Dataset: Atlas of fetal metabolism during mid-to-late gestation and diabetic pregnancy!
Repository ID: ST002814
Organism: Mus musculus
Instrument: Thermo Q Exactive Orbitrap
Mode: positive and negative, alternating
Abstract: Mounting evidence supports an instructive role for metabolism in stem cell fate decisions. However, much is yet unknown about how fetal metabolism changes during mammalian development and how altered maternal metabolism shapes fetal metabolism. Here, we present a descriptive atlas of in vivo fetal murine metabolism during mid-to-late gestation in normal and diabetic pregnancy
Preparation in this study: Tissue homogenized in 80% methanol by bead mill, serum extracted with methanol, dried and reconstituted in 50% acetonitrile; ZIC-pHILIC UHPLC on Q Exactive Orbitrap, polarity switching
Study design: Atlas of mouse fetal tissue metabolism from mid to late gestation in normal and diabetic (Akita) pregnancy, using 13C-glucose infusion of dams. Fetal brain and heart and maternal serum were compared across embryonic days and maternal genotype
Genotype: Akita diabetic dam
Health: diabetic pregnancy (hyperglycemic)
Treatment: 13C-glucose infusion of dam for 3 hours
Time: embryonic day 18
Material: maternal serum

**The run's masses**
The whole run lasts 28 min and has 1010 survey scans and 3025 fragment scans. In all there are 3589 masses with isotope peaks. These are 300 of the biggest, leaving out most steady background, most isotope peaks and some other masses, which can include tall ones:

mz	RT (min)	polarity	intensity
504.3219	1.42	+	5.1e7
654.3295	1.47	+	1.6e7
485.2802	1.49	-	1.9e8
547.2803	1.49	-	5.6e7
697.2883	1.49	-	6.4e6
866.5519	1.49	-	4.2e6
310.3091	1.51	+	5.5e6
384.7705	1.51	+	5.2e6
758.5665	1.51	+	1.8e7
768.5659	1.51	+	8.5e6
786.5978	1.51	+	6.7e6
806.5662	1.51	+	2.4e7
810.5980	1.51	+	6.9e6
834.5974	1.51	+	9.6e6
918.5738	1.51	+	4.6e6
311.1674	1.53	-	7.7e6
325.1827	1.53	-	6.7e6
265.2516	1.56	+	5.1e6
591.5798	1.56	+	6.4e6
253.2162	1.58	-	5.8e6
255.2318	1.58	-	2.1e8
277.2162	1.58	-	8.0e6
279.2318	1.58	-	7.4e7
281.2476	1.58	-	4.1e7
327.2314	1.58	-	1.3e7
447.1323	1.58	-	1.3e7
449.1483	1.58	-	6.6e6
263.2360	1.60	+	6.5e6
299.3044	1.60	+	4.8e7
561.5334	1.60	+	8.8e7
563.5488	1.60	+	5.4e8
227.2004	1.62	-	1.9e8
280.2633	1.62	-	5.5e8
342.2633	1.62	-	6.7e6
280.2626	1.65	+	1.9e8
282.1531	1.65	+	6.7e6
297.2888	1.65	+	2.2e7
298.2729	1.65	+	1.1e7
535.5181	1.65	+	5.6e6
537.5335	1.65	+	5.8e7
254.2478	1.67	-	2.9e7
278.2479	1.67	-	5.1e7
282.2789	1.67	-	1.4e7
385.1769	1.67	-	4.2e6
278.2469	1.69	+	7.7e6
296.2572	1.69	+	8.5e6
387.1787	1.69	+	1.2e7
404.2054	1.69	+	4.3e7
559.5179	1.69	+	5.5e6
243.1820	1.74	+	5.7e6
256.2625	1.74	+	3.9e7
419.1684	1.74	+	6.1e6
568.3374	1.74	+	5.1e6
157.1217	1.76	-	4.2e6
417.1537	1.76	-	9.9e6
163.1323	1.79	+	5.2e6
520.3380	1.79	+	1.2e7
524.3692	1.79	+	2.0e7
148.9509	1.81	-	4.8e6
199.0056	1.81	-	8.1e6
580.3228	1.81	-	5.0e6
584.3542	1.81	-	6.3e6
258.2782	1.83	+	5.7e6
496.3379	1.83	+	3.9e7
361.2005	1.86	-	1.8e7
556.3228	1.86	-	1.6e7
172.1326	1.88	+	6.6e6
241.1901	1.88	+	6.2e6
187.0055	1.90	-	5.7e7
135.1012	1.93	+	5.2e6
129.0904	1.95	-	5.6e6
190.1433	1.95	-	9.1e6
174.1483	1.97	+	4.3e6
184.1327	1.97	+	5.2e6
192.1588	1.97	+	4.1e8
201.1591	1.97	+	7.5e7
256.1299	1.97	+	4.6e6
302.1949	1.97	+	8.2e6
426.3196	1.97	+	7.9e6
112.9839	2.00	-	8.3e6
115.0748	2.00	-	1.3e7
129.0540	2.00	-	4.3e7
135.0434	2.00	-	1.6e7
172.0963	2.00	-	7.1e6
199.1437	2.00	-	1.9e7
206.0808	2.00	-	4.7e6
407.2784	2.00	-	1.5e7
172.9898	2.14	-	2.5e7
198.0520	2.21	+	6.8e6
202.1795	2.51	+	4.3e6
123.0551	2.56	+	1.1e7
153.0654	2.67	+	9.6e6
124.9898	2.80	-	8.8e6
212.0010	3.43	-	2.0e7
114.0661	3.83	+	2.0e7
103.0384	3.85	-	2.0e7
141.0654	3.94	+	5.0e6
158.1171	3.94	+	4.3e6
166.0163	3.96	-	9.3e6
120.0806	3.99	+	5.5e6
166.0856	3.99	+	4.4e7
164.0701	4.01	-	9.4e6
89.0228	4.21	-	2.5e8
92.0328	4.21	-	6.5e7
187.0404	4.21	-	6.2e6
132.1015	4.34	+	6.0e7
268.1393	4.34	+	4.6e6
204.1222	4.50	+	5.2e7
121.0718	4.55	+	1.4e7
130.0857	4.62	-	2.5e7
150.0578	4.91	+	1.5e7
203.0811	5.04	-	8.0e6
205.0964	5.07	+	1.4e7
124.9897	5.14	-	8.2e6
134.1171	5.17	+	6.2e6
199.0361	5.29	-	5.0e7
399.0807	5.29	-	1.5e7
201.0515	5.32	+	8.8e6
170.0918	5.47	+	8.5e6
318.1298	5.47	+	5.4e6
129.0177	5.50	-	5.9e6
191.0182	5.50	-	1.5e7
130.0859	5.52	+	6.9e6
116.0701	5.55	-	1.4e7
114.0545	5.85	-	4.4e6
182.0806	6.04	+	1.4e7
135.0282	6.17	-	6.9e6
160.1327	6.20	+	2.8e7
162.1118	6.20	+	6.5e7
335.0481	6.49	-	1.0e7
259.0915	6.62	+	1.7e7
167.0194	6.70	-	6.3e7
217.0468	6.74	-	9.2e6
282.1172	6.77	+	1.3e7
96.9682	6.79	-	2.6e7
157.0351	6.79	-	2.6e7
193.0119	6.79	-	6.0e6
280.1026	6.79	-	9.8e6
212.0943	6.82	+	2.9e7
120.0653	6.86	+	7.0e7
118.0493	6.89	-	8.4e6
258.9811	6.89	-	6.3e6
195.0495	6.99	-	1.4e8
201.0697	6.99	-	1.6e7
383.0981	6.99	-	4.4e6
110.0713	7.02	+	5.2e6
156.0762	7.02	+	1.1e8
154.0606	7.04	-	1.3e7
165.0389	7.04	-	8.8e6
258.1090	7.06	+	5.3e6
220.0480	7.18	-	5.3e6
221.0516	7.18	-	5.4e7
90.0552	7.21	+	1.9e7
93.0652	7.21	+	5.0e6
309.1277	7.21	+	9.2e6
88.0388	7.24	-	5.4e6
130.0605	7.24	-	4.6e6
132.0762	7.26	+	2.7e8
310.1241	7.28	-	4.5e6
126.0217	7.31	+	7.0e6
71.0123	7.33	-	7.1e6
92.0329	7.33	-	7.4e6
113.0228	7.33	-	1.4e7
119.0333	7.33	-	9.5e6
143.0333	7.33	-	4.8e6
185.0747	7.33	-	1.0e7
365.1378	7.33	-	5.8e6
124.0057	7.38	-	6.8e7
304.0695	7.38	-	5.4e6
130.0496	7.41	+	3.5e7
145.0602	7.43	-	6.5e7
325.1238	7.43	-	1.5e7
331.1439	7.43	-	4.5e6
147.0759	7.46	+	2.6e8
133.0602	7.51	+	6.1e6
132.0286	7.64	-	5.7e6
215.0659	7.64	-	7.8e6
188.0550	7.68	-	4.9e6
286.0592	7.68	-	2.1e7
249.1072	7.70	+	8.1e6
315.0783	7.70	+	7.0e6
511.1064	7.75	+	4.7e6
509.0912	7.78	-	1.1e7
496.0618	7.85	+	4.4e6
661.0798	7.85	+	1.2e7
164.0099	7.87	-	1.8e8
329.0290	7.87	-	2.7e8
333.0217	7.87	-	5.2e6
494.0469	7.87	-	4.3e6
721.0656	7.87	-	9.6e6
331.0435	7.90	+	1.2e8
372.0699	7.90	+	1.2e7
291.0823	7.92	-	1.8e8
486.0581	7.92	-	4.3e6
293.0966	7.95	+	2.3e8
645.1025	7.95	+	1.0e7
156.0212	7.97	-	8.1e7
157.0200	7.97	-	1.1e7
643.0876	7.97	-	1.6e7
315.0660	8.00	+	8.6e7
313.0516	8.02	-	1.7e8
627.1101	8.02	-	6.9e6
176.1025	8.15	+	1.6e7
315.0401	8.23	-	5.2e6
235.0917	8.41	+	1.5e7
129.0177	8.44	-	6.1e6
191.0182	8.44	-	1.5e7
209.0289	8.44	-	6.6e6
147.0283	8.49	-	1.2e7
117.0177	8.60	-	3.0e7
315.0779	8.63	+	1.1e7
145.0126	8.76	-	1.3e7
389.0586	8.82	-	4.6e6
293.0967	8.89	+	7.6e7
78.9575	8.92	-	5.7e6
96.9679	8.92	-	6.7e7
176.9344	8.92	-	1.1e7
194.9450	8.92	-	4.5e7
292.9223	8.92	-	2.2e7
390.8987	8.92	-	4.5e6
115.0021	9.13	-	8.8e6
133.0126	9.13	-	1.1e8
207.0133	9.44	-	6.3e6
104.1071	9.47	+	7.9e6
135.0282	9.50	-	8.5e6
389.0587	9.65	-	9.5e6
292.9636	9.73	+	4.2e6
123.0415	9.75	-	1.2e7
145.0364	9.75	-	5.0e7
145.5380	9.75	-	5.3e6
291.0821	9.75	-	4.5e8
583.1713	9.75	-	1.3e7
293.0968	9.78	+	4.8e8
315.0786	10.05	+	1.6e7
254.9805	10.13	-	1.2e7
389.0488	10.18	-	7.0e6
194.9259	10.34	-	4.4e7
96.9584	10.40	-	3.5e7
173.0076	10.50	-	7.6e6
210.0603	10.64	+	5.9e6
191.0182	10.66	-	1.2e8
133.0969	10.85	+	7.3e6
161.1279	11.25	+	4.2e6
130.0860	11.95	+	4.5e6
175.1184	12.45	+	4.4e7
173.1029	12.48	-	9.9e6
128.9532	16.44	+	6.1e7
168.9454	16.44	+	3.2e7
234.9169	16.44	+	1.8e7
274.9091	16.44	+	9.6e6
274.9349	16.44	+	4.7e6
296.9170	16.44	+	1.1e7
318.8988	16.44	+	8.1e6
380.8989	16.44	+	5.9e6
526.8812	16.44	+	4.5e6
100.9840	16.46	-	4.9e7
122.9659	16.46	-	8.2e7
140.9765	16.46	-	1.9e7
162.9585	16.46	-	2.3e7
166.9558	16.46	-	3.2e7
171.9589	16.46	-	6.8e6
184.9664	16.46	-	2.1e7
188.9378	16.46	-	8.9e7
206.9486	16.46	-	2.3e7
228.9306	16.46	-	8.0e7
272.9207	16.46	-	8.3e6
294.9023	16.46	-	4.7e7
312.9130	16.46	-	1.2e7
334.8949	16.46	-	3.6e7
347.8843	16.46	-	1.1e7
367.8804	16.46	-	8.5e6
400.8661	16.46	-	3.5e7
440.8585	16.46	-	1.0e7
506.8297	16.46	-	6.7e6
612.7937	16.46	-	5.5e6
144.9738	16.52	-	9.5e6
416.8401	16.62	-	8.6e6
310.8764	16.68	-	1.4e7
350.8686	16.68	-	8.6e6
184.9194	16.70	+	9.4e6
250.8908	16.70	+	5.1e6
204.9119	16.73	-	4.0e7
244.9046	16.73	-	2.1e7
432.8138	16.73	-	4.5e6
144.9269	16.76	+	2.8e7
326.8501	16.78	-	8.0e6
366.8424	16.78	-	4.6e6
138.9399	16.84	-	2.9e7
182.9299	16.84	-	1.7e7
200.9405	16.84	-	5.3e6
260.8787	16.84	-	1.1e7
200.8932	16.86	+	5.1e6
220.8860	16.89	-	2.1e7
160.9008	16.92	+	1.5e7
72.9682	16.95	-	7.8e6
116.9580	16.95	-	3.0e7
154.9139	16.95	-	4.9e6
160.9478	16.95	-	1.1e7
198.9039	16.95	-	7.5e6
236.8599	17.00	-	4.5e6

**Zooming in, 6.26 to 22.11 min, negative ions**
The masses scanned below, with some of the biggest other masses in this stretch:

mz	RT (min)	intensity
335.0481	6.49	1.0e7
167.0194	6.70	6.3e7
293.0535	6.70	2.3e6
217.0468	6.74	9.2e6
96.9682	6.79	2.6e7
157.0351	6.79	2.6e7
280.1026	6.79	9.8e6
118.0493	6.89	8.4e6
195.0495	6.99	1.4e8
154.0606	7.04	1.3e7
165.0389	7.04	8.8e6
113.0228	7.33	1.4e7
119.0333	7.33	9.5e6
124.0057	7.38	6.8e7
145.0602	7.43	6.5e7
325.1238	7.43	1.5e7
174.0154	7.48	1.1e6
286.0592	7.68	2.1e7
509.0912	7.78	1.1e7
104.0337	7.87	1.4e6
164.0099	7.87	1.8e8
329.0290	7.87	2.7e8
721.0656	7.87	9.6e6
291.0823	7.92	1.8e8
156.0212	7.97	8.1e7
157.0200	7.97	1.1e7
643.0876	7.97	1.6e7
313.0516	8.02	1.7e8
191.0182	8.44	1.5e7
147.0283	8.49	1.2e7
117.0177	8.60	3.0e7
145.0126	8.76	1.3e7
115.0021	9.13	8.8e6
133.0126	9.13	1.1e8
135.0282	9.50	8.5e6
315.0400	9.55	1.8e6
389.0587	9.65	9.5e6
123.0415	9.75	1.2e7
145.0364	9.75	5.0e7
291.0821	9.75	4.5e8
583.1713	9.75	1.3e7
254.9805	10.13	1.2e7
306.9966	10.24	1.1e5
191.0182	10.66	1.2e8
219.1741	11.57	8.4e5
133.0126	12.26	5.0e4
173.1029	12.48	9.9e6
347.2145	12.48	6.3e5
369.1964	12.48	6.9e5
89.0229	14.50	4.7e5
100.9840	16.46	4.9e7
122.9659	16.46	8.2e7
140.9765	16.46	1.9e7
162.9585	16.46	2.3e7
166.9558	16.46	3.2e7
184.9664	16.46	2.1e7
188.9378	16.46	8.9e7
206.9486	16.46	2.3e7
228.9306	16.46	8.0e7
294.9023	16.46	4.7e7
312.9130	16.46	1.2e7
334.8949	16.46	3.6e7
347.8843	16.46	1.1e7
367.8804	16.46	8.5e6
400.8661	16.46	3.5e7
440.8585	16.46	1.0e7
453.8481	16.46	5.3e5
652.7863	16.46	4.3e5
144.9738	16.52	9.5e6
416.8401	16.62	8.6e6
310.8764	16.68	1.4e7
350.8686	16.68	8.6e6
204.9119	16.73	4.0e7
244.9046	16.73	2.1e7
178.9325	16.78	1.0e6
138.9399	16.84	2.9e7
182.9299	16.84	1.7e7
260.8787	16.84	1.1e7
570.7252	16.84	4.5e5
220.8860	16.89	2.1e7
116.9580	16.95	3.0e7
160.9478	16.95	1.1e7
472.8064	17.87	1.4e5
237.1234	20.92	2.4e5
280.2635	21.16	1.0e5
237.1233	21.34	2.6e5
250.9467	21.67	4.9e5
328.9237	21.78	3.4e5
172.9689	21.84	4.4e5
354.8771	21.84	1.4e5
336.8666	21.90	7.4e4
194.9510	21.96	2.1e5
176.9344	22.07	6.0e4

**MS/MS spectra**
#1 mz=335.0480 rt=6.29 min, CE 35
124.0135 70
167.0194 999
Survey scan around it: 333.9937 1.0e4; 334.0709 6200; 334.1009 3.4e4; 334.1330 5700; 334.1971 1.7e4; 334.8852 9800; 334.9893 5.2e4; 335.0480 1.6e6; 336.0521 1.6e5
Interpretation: Ion formula C10H7N8O6-; adduct and structure open.

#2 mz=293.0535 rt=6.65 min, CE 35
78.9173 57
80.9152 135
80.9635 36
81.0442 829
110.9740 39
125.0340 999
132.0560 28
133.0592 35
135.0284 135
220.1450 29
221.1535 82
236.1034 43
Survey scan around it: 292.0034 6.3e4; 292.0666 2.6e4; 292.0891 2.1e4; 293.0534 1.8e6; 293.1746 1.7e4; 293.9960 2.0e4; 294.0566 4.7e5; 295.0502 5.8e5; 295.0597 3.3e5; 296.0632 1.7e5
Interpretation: Tentative composition C10H14ClN2O6-. This spectrum alone may not be enough to confirm it.

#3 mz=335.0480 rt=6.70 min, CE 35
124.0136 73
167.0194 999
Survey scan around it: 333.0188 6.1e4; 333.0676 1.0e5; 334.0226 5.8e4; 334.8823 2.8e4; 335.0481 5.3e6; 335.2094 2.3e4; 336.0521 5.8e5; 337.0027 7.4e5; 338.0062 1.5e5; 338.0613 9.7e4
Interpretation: Ion formula C10H7N8O6-; adduct and structure open.

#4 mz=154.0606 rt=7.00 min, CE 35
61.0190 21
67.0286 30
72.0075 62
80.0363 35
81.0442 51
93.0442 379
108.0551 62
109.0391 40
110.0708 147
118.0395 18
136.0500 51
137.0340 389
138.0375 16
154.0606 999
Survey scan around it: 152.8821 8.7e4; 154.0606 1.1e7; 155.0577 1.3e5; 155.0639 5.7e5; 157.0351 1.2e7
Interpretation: Precursor loses NH3 to 137.0340, H2O to 136.0500, CO2 to 110.0708, CH2O2 to 108.0551. Ion formula C6H8N3O2-; adduct and structure open. This scan alone may not settle the call.

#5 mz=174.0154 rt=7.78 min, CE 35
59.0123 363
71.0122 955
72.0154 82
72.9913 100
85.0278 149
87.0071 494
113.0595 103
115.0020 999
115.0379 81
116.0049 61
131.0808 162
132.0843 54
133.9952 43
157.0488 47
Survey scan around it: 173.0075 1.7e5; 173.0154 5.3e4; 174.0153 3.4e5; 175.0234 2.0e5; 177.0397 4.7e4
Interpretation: Candidate ion formulas, none certain: C4H4N3O5- 0.55. If right, neutral C4H5N3O5, [M-H]-. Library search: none.

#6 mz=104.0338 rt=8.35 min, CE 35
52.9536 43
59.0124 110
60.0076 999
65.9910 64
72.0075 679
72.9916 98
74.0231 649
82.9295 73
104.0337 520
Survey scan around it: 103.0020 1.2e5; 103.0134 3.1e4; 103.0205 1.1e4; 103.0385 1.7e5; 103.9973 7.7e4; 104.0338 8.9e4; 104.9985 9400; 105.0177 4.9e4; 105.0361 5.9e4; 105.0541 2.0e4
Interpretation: Precursor loses CH2O to 74.0231, CH4O to 72.0075, CH3NO to 59.0124. Formula: undetermined. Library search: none.

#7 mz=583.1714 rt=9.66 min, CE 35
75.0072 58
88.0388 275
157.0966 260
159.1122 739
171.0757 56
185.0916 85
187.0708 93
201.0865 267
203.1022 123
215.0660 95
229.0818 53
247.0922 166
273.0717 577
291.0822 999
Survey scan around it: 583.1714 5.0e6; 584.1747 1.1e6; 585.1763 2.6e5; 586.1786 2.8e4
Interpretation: Assigned ions: 291.0822 C10H15N2O8-, 273.0717 C10H13N2O7-, 247.0922 C9H15N2O6-. Ion formula C20H31N4O16-; adduct and structure open. Likely class: Carboxylic acids and derivatives.

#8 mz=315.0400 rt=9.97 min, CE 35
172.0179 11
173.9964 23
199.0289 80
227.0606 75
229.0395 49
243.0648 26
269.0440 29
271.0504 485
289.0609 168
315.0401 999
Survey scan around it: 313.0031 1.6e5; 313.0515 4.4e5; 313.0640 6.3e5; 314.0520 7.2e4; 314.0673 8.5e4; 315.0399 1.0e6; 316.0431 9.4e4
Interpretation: Precursor loses CO2 to 271.0504, C3H2O3 to 229.0395. Formula: undetermined. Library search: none.

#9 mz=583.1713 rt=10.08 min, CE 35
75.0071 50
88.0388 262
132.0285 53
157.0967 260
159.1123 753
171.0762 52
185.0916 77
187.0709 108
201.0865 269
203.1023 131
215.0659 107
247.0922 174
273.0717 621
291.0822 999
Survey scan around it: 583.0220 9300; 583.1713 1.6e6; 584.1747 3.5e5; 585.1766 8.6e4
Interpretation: Fragments: 291.0822 C10H15N2O8-, 273.0717 C10H13N2O7-. Ion formula C20H31N4O16-; adduct and structure open. Likely class: Carboxylic acids and derivatives.

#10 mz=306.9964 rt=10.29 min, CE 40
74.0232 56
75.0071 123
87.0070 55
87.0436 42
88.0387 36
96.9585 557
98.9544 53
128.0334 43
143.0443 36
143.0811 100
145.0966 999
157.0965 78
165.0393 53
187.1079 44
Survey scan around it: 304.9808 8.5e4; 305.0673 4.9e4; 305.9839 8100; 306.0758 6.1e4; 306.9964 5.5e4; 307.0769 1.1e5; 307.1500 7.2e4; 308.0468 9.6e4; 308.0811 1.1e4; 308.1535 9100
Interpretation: Tentative composition C6H13O10P2-. This ion alone may not settle the call. Some main peaks are unassigned, so the spectrum may be mixed. The spectrum may be mixed.

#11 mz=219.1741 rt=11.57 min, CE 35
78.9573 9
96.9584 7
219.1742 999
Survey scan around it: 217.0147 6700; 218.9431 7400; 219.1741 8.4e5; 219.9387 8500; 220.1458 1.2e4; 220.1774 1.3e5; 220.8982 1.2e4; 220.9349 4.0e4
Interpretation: Tentative composition C15H23O-. This scan alone may not settle the call.

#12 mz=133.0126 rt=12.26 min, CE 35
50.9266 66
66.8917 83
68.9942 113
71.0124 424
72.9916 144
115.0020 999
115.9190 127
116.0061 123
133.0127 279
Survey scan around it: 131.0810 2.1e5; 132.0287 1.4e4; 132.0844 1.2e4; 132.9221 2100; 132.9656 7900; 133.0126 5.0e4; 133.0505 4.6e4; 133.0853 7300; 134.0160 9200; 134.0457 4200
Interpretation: Precursor loses H2O to 115.0020. Formula: undetermined. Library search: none. The spectrum may be mixed.

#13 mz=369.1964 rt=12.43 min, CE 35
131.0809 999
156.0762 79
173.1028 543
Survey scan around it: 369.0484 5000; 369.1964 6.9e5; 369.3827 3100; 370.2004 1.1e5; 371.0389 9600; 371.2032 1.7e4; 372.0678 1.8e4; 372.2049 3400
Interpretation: Ion formula C12H26N8NaO4-; adduct and structure open. This ion alone may not settle the call.

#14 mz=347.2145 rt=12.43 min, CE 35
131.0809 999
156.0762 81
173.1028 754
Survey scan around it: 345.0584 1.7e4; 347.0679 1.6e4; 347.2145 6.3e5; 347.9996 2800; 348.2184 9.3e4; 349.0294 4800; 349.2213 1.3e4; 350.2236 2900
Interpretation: Ion formula C12H27N8O4-; adduct and structure open. Likely class: Carboxylic acids and derivatives.

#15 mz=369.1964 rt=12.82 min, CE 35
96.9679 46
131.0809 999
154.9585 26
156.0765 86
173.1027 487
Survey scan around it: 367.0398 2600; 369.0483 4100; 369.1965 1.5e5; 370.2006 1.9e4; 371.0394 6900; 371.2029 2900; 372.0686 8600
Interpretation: Ion formula C12H26N8NaO4-; adduct and structure open. This ion alone may not settle the call.

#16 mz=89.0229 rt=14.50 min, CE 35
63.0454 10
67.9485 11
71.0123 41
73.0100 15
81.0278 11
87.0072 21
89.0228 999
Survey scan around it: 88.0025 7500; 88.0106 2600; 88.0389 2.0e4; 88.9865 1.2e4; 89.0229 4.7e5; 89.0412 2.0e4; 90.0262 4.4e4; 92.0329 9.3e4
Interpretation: Precursor loses H2O to 71.0123. Formula: undetermined. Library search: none.

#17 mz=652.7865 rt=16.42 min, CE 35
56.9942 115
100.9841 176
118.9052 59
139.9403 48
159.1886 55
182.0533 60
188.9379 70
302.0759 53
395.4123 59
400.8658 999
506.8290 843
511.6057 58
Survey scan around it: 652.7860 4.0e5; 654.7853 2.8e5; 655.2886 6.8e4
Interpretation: Reads as inorganic or metal-containing ion.

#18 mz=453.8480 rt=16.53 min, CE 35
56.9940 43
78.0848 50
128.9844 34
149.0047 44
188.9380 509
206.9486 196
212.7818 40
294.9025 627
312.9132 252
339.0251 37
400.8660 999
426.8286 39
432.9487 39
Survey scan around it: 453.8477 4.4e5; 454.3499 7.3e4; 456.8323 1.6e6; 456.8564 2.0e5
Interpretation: Reads as inorganic or metal-containing ion.

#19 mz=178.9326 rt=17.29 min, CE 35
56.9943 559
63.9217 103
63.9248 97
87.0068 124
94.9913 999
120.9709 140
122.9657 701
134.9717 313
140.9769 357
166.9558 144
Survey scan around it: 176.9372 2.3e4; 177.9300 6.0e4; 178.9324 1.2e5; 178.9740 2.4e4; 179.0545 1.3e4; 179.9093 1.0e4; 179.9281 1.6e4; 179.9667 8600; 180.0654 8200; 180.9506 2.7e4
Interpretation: Reads as inorganic or metal-containing ion. This scan alone may not settle the call.

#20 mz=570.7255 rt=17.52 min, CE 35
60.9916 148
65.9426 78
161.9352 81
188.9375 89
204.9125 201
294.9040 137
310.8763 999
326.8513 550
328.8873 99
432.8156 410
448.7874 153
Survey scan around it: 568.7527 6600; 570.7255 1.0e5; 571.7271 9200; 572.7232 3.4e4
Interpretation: Reads as inorganic or metal-containing ion.

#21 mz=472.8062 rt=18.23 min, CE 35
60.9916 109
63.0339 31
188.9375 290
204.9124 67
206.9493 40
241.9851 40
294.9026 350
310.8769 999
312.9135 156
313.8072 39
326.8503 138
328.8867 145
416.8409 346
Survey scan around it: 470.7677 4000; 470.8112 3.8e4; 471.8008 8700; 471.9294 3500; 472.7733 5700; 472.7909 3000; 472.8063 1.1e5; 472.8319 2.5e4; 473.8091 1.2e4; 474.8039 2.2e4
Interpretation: Reads as inorganic or metal-containing ion.

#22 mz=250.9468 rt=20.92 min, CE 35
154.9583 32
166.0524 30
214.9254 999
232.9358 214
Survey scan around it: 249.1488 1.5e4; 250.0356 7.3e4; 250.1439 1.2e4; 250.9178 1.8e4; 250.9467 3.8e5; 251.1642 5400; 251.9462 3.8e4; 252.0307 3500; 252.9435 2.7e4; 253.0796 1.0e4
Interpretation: Reads as inorganic or metal-containing ion.

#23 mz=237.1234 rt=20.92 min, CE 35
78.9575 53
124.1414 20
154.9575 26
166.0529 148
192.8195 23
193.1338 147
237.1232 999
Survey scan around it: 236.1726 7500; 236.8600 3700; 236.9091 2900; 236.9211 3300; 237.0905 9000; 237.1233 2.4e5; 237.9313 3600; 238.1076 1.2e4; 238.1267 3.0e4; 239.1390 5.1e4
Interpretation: Precursor loses CO2 to 193.1338. Tentative composition C12H17N2O3-. This scan alone may not settle the call.

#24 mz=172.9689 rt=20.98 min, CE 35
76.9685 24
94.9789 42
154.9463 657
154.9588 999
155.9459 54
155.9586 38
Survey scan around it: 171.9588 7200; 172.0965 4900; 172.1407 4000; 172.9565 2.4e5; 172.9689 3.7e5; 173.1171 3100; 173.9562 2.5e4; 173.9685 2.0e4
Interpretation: Reads as inorganic or metal-containing ion.

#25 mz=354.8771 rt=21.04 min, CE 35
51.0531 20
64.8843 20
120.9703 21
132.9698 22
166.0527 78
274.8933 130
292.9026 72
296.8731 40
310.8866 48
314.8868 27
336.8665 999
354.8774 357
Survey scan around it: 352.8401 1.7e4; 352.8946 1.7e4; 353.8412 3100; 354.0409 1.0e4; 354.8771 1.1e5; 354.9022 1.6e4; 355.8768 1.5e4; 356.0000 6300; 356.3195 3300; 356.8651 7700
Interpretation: Reads as inorganic or metal-containing ion.

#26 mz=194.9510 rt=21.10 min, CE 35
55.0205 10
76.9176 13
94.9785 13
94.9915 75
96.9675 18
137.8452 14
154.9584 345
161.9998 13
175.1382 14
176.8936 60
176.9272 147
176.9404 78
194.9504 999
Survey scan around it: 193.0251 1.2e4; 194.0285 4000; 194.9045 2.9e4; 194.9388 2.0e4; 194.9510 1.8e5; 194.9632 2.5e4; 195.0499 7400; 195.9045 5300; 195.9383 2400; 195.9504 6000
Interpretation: Reads as inorganic or metal-containing ion.

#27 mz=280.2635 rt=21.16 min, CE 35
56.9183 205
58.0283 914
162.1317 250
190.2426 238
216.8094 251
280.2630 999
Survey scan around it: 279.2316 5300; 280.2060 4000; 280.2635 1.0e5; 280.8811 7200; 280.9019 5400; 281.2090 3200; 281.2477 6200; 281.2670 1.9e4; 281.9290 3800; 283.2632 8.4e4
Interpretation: Tentative composition C18H34NO-. Some main peaks are unassigned, so the spectrum may be mixed.

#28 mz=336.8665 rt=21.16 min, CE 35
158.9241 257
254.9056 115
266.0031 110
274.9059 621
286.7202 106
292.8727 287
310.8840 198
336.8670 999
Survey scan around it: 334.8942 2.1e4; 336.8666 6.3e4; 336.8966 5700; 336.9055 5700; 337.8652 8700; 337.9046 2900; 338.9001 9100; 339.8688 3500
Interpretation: Reads as inorganic or metal-containing ion.

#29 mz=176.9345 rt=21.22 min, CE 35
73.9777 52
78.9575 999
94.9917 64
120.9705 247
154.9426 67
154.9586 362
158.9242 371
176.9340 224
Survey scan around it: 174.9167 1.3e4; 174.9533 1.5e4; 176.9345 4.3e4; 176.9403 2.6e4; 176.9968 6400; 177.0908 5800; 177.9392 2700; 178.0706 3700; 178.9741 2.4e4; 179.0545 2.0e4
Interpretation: Reads as inorganic or metal-containing ion.

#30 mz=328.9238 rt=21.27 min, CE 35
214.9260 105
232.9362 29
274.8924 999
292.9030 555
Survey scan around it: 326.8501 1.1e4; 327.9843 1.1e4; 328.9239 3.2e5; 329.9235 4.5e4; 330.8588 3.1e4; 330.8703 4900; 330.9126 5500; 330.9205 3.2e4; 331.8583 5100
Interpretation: Reads as inorganic or metal-containing ion.

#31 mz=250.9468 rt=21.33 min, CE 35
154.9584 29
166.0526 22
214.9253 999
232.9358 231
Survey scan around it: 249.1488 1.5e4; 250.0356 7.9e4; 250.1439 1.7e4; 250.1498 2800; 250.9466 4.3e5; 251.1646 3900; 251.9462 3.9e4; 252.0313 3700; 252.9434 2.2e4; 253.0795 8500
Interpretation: Reads as inorganic or metal-containing ion.

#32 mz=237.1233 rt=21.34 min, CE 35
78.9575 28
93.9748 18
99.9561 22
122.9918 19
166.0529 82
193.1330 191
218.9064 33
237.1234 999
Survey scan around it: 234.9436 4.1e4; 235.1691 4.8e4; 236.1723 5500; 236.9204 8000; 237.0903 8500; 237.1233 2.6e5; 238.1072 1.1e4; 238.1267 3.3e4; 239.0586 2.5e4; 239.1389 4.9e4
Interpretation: Tentative composition C12H17N2O3-. This scan alone may not settle the call.

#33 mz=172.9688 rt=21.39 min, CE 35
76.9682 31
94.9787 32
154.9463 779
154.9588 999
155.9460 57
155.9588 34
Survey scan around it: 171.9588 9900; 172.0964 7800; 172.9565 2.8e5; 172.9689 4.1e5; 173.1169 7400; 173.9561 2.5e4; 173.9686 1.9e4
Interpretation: Reads as inorganic or metal-containing ion.

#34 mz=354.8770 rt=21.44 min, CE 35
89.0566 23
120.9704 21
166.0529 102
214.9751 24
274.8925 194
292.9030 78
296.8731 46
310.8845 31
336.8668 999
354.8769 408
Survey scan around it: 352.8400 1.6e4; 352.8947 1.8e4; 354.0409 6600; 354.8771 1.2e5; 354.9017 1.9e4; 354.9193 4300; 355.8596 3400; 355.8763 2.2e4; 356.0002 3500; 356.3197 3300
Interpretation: Reads as inorganic or metal-containing ion.

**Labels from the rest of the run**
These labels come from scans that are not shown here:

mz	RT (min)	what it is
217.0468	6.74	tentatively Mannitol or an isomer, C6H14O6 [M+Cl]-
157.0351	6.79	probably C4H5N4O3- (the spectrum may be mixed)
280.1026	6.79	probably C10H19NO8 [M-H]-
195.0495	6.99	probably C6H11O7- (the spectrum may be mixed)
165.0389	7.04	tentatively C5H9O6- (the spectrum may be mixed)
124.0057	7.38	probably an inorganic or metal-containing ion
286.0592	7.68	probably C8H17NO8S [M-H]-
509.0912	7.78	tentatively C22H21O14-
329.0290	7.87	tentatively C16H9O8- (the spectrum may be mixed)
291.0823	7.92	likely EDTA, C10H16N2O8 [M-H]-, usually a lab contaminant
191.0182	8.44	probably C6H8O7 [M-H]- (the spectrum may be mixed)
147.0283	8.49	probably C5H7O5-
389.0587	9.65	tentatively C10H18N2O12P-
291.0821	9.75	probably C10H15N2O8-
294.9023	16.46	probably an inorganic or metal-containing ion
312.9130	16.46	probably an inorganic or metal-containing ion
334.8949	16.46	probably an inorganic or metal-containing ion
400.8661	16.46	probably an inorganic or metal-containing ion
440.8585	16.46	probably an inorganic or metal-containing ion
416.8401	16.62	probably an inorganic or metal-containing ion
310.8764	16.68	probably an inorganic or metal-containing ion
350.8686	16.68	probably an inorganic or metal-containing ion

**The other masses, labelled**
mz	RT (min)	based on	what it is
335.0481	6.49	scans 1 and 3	C10H7N8O6-
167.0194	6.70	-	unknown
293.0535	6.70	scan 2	tentatively C10H14ClN2O6-
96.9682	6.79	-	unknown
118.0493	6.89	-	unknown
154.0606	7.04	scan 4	probably C6H8N3O2-
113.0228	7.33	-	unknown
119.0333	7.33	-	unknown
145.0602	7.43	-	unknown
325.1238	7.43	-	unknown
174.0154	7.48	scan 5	unknown
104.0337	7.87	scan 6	unknown
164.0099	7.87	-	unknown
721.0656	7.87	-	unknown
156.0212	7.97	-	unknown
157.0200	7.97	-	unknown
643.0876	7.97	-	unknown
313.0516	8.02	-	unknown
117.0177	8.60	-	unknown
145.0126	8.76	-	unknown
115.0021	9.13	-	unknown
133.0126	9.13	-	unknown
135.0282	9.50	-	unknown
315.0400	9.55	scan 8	unknown
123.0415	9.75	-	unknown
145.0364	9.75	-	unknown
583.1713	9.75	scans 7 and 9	C20H31N4O16-
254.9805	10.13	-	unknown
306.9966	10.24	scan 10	tentatively C6H13O10P2- (the spectrum may be mixed)
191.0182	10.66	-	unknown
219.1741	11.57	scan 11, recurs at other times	tentatively C15H23O- (perhaps background, or a peak's tail)
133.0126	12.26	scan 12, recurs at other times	unknown (perhaps background, or a peak's tail)
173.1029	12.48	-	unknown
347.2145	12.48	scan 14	C12H27N8O4-
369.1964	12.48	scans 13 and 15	probably C12H26N8NaO4-
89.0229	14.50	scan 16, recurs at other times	unknown (perhaps background, or a peak's tail)
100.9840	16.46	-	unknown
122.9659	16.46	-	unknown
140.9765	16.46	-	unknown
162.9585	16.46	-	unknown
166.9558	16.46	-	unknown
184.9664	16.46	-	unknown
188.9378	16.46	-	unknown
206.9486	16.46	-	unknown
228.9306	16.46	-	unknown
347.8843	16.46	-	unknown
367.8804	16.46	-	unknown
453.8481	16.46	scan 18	probably an inorganic or metal-containing ion
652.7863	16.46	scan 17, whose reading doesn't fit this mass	unknown
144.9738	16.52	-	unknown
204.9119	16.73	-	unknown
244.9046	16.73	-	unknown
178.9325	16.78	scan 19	probably an inorganic or metal-containing ion
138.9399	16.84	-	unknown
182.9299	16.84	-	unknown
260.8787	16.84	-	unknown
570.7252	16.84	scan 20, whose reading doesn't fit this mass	unknown
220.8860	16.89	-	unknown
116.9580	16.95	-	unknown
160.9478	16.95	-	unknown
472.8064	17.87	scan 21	probably an inorganic or metal-containing ion
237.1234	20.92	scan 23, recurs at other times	tentatively C12H17N2O3- (perhaps background, or a peak's tail)
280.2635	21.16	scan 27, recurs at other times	tentatively C18H34NO- (the spectrum may be mixed) (perhaps background, or a peak's tail)
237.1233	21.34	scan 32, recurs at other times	tentatively C12H17N2O3- (perhaps background, or a peak's tail)
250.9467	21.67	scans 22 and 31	probably an inorganic or metal-containing ion
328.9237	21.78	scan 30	probably an inorganic or metal-containing ion
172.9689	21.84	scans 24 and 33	probably an inorganic or metal-containing ion
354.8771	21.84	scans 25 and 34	probably an inorganic or metal-containing ion
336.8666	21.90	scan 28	probably an inorganic or metal-containing ion
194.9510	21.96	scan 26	probably an inorganic or metal-containing ion
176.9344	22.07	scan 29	probably an inorganic or metal-containing ion